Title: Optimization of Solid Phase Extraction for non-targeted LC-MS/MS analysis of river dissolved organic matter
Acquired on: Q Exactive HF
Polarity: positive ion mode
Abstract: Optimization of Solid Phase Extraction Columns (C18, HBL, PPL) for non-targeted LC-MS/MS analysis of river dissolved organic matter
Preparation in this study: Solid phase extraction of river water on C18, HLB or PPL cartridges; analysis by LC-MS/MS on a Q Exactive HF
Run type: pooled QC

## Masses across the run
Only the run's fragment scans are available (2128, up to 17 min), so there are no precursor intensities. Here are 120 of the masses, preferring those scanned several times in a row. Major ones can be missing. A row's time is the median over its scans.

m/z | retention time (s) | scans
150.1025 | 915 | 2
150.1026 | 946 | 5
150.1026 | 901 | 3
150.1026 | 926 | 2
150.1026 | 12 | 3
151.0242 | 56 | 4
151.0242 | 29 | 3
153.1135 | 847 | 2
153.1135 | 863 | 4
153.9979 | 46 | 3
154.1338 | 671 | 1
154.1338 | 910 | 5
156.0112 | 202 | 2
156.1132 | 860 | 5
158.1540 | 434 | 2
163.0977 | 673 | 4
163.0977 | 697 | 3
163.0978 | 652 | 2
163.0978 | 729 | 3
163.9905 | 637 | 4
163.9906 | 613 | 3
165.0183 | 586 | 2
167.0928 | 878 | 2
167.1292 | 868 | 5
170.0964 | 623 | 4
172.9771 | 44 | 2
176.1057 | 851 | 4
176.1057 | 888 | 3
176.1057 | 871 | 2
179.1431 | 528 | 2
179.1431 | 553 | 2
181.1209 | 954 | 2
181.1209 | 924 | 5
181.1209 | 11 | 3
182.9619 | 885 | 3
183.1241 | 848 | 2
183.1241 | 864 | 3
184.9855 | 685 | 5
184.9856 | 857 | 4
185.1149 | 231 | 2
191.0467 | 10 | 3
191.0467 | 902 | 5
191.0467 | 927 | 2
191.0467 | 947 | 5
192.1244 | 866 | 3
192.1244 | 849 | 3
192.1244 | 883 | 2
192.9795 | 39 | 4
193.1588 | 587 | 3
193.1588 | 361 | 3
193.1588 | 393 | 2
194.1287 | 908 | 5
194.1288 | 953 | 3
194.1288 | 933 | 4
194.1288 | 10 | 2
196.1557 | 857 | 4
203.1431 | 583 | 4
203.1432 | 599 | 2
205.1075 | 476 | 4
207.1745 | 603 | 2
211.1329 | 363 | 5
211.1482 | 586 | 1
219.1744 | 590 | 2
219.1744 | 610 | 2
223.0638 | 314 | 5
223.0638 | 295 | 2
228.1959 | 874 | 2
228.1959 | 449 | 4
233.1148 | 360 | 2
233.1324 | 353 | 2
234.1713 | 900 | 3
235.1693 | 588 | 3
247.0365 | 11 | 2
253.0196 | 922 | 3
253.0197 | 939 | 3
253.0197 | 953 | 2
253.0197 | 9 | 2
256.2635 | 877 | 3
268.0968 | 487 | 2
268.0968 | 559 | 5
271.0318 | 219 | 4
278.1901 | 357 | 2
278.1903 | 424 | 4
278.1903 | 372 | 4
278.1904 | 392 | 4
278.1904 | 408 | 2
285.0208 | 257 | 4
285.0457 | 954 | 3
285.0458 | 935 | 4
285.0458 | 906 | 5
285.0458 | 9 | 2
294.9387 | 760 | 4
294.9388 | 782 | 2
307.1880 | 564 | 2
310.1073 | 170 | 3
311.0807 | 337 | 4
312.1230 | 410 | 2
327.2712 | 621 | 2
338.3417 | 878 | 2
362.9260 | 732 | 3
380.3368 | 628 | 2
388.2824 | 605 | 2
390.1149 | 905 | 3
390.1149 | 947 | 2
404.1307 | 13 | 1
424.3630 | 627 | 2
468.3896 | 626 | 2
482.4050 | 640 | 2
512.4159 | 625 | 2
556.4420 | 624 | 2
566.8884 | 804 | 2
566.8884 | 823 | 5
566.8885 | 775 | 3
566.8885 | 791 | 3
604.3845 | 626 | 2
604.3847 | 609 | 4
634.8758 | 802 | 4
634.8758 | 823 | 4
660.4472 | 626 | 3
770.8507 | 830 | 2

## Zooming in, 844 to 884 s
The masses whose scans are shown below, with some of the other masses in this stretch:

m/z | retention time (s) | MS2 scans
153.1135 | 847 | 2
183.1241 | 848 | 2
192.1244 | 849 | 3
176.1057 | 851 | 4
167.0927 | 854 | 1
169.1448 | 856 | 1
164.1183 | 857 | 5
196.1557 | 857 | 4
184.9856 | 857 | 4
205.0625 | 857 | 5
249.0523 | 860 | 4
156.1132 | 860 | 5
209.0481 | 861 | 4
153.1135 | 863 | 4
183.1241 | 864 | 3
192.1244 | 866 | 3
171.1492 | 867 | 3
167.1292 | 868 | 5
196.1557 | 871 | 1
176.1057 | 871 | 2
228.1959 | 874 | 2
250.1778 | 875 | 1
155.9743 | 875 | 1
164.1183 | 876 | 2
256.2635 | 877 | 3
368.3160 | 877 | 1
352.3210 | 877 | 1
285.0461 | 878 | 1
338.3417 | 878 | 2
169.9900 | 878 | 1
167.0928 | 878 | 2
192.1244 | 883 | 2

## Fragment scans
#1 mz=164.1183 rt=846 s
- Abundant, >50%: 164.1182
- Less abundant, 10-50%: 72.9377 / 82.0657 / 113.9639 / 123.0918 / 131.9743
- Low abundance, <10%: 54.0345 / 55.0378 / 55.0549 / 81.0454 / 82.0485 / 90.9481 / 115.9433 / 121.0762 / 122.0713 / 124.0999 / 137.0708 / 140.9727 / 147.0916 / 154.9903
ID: Composition C9H14N3+; not identified further. A better scan would help confirm this.

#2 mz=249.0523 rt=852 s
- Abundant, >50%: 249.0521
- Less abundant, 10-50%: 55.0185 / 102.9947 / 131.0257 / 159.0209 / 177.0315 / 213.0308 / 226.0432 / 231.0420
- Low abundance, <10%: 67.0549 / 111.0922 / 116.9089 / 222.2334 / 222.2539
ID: Best ion formula, uncertain: C9H14O6P+.
Peaks:
  m/z 55.0185 C3H3O+
  m/z 67.0549 C5H7+
  m/z 159.0209 C6H8O3P+ loss of C3H6O3
  m/z 177.0315 C6H10O4P+ loss of C3H4O2
  m/z 213.0308 C9H10O4P+ loss of 2 H2O
  m/z 231.0420 C9H12O5P+ loss of H2O
  m/z 249.0521 C9H14O6P+ (precursor)

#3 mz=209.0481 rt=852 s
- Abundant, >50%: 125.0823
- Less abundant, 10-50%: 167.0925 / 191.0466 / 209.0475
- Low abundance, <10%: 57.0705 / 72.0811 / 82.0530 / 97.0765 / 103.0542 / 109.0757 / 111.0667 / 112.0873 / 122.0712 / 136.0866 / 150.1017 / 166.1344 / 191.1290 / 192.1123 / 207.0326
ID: No formula scored well. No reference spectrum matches.

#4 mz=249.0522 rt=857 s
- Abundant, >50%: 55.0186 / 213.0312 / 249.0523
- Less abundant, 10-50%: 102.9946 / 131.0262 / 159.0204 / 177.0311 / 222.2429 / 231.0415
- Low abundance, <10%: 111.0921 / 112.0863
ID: Best ion formula, uncertain: C9H14O6P+.
Peaks:
  m/z 55.0186 C3H3O+
  m/z 159.0204 C6H8O3P+ loss of C3H6O3
  m/z 177.0311 C6H10O4P+ loss of C3H4O2
  m/z 213.0312 C9H10O4P+ loss of 2 H2O
  m/z 231.0415 C9H12O5P+ loss of H2O
  m/z 249.0523 C9H14O6P+ (precursor)

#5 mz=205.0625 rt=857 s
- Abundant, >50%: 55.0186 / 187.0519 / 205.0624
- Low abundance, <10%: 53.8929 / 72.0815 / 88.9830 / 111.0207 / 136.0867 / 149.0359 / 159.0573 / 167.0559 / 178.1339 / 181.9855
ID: Precursor loses H2O to 187.0519, CH2O2 to 159.0573. No formula scored well. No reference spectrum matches.

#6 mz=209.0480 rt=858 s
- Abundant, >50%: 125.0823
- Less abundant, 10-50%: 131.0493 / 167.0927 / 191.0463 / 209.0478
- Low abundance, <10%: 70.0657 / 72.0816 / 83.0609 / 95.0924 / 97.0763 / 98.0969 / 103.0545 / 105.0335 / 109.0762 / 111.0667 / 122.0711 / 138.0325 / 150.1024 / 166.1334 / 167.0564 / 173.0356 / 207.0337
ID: No formula scored well. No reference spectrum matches.

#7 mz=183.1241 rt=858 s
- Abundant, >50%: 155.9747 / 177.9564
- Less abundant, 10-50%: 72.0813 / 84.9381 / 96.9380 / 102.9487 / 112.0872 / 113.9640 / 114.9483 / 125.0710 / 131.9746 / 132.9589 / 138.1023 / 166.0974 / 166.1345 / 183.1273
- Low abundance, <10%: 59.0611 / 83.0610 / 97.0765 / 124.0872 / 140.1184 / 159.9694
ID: Composition C8H15N4O+; not identified further. Another ion of the same compound would help confirm this. Much of the strong signal is not assigned to this ion.

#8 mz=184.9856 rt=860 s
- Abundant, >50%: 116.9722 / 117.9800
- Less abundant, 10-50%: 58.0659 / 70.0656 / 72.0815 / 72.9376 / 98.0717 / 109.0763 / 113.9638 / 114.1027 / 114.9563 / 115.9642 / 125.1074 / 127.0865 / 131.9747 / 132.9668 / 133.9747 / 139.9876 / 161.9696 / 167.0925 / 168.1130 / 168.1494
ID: No formula scored well. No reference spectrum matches.

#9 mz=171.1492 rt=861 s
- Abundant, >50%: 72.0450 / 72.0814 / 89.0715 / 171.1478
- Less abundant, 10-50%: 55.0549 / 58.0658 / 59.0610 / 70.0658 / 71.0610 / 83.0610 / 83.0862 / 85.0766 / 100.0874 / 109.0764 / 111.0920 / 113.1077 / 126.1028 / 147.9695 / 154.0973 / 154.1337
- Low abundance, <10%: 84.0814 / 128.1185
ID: Ranked ion formulas (unconfirmed): C9H19N2O+, score 0.60. The first would be C9H18N2O as [M+H]+. Assuming C9H19N2O+: fragments: 113.1077 C6H13N2+, 111.0920 C6H11N2+, 109.0764 C6H9N2+, 89.0715 C3H9N2O+, 85.0766 C4H9N2+, 84.0814 C5H10N+, 83.0862 C6H11+, 83.0610 C4H7N2+, 72.0814 C4H10N+, 72.0450 C3H6NO+, 71.0610 C3H7N2+, 70.0658 C4H8N+, 59.0610 C2H7N2+, 58.0658 C3H8N+, 55.0549 C4H7+. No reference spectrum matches.

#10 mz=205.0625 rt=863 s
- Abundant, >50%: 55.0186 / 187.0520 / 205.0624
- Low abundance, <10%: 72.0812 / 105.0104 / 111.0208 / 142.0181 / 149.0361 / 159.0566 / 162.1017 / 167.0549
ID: Precursor loses H2O to 187.0520, CH2O2 to 159.0566. No formula scored well. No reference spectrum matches.

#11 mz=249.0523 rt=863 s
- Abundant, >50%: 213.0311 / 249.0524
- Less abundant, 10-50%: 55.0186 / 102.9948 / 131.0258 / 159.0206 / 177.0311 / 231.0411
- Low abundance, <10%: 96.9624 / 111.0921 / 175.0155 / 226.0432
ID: Best ion formula, uncertain: C9H14O6P+.
Peaks:
  m/z 55.0186 C3H3O+
  m/z 159.0206 C6H8O3P+ loss of C3H6O3
  m/z 175.0155 C6H8O4P+ loss of C3H6O2
  m/z 177.0311 C6H10O4P+ loss of C3H4O2
  m/z 213.0311 C9H10O4P+ loss of 2 H2O
  m/z 249.0524 C9H14O6P+ (precursor)

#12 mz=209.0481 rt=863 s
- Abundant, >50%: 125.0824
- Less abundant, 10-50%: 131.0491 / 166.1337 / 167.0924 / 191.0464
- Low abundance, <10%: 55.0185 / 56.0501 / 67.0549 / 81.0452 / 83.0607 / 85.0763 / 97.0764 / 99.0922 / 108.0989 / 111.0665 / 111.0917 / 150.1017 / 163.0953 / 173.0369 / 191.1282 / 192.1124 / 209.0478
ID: No formula scored well. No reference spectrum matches.

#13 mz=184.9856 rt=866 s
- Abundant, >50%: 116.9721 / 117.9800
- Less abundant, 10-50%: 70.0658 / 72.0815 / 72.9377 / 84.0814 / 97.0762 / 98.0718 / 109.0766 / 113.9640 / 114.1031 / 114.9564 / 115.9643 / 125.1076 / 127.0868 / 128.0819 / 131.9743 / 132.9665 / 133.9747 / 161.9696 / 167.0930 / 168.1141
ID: No formula scored well. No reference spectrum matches.

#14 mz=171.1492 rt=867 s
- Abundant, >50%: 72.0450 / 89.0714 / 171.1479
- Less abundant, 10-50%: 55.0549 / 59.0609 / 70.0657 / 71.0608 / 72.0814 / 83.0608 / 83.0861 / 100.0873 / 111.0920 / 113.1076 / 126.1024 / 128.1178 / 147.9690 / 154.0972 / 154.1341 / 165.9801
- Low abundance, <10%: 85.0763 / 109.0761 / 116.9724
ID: Ranked ion formulas (unconfirmed): C9H19N2O+, score 0.57. The first would be C9H18N2O as [M+H]+. Assuming C9H19N2O+: fragment formulas: 113.1076 C6H13N2+, 111.0920 C6H11N2+, 109.0761 C6H9N2+, 89.0714 C3H9N2O+, 85.0763 C4H9N2+, 83.0861 C6H11+, 83.0608 C4H7N2+, 72.0814 C4H10N+, 72.0450 C3H6NO+, 71.0608 C3H7N2+, 70.0657 C4H8N+, 59.0609 C2H7N2+, 55.0549 C4H7+. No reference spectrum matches.

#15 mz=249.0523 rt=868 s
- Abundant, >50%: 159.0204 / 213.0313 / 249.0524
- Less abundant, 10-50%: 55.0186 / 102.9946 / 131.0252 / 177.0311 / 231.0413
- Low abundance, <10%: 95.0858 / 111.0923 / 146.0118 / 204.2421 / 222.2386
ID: Best ion formula, uncertain: C9H14O6P+.
Peaks:
  m/z 55.0186 C3H3O+
  m/z 95.0858 C7H11+
  m/z 159.0204 C6H8O3P+ loss of C3H6O3
  m/z 177.0311 C6H10O4P+ loss of C3H4O2
  m/z 213.0313 C9H10O4P+ loss of 2 H2O
  m/z 231.0413 C9H12O5P+ loss of H2O
  m/z 249.0524 C9H14O6P+ (precursor)

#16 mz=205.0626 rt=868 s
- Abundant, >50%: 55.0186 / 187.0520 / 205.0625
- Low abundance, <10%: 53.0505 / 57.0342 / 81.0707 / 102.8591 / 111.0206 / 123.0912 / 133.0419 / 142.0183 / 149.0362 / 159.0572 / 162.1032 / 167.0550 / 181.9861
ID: Precursor loses H2O to 187.0520, CH2O2 to 159.0572. No formula scored well. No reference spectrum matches.

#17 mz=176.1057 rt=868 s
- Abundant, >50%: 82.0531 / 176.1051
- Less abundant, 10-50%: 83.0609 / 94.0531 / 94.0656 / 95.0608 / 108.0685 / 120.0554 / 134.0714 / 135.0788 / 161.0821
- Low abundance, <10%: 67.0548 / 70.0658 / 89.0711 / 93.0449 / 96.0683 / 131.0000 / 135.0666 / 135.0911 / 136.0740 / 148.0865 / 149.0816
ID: No formula scored well. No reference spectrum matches.

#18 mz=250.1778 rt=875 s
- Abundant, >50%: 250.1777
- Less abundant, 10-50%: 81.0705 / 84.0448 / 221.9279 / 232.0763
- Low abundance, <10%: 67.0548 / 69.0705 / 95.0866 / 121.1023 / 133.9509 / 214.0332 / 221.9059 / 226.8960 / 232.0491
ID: Composition C13H25NNaO2+; not identified further. Another ion of the same compound would help confirm this.

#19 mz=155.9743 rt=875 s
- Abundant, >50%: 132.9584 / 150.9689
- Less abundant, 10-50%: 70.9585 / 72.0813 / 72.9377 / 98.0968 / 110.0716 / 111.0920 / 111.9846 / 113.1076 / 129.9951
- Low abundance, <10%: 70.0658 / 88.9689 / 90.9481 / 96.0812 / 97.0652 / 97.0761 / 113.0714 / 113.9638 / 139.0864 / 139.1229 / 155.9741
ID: Likely inorganic or metal-containing ion.

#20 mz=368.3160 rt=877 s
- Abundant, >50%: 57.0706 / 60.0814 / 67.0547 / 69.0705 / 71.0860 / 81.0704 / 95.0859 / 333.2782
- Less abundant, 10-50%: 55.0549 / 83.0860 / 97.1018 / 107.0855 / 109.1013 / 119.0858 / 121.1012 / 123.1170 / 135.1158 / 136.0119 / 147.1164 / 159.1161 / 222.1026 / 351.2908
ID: Composition C22H42NO3+; not identified further.
Peaks:
  m/z 55.0549 C4H7+
  m/z 57.0706 C4H9+
  m/z 67.0547 C5H7+
  m/z 69.0705 C5H9+
  m/z 71.0860 C5H11+
  m/z 81.0704 C6H9+
  m/z 83.0860 C6H11+
  m/z 95.0859 C7H11+
  m/z 97.1018 C7H13+
  m/z 107.0855 C8H11+
  m/z 109.1013 C8H13+
  m/z 119.0858 C9H11+
  m/z 121.1012 C9H13+
  m/z 123.1170 C9H15+
  m/z 147.1164 C11H15+
  m/z 351.2908 C22H39O3+ loss of NH3

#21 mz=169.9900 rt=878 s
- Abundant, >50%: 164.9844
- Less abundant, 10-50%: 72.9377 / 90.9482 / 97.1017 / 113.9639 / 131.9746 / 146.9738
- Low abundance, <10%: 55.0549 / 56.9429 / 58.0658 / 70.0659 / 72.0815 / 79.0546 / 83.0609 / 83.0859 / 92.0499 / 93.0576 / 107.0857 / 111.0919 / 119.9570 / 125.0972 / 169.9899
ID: Likely inorganic or metal-containing ion.

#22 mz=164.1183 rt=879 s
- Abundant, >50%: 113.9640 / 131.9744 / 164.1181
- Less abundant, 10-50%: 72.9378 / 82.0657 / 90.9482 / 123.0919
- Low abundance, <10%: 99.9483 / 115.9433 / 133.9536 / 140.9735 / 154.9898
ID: Composition C9H14N3+; not identified further. A better scan would help confirm this. Much of the strong signal is not assigned to this ion.

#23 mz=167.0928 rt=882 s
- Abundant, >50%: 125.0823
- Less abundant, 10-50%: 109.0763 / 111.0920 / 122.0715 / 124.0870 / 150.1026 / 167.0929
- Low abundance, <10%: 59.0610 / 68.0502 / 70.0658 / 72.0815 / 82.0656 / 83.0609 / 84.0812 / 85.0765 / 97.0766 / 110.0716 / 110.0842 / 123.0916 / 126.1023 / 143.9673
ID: Likely formula C7H10N4O ([M+H]+, ion C7H11N4O+). Class: Organonitrogen compounds.
Peaks:
  m/z 59.0610 C2H7N2+
  m/z 68.0502 C4H6N+ loss of C3H5N3O
  m/z 70.0658 C4H8N+ loss of C3H3N3O
  m/z 72.0815 C4H10N+ loss of C3HN3O
  m/z 82.0656 C5H8N+ loss of C2H3N3O
  m/z 83.0609 C4H7N2+ loss of C3H4N2O
  m/z 84.0812 C5H10N+ loss of C2HN3O
  m/z 85.0765 C4H9N2+ loss of C3H2N2O
  m/z 97.0766 C5H9N2+ loss of C2H2N2O
  m/z 109.0763 C6H9N2+ loss of CH2N2O
  m/z 110.0716 C5H8N3+ loss of C2H3NO
  m/z 111.0920 C6H11N2+ loss of CN2O
  m/z 122.0715 C6H8N3+ loss of CH3NO
  m/z 124.0870 C6H10N3+ loss of HNCO
  m/z 125.0823 C5H9N4+ loss of C2H2O
  m/z 167.0929 C7H11N4O+ (precursor)
Structure candidates for C7H10N4O [M+H]+, most likely first:
  9% CC(=O)Nc1nc(C)nc(C)n1 (in silico)
  5% CC(=O)Nc1nnc(C)c(C)n1 (in silico)
  4% N-(4-amino-2-methylpyrimidin-5-yl)acetamide, CC(=O)Nc1cnc(C)nc1N
  82% not listed

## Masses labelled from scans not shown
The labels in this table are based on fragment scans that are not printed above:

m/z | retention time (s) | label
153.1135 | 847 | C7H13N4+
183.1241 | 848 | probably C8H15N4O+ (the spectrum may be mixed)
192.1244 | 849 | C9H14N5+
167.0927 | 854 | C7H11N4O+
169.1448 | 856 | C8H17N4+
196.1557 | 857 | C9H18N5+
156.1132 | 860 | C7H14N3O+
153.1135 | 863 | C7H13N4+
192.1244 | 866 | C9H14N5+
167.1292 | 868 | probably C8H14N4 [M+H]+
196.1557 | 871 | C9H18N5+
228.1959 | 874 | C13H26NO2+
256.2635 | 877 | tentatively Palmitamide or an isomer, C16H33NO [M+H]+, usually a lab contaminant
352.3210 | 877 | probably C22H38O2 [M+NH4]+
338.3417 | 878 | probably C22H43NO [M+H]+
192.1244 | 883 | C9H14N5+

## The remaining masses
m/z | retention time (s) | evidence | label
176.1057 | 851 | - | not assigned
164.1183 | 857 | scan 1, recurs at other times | probably C9H14N3+ (perhaps background, or a peak's tail)
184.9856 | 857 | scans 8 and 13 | not assigned
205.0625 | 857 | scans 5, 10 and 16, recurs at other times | not assigned (perhaps background, or a peak's tail)
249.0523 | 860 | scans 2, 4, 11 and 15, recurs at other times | tentatively C9H14O6P+ (perhaps background, or a peak's tail)
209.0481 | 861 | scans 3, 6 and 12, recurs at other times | not assigned (perhaps background, or a peak's tail)
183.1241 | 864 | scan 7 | probably C8H15N4O+ (the spectrum may be mixed)
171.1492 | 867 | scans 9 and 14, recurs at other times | not assigned (perhaps background, or a peak's tail)
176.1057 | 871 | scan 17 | not assigned
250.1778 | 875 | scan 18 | probably C13H25NNaO2+
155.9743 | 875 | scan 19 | probably an inorganic or metal-containing ion
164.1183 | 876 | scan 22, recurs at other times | probably C9H14N3+ (the spectrum may be mixed) (perhaps background, or a peak's tail)
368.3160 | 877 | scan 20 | C22H42NO3+
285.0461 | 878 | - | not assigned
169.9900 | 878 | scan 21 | probably an inorganic or metal-containing ion
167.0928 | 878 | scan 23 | probably C7H10N4O [M+H]+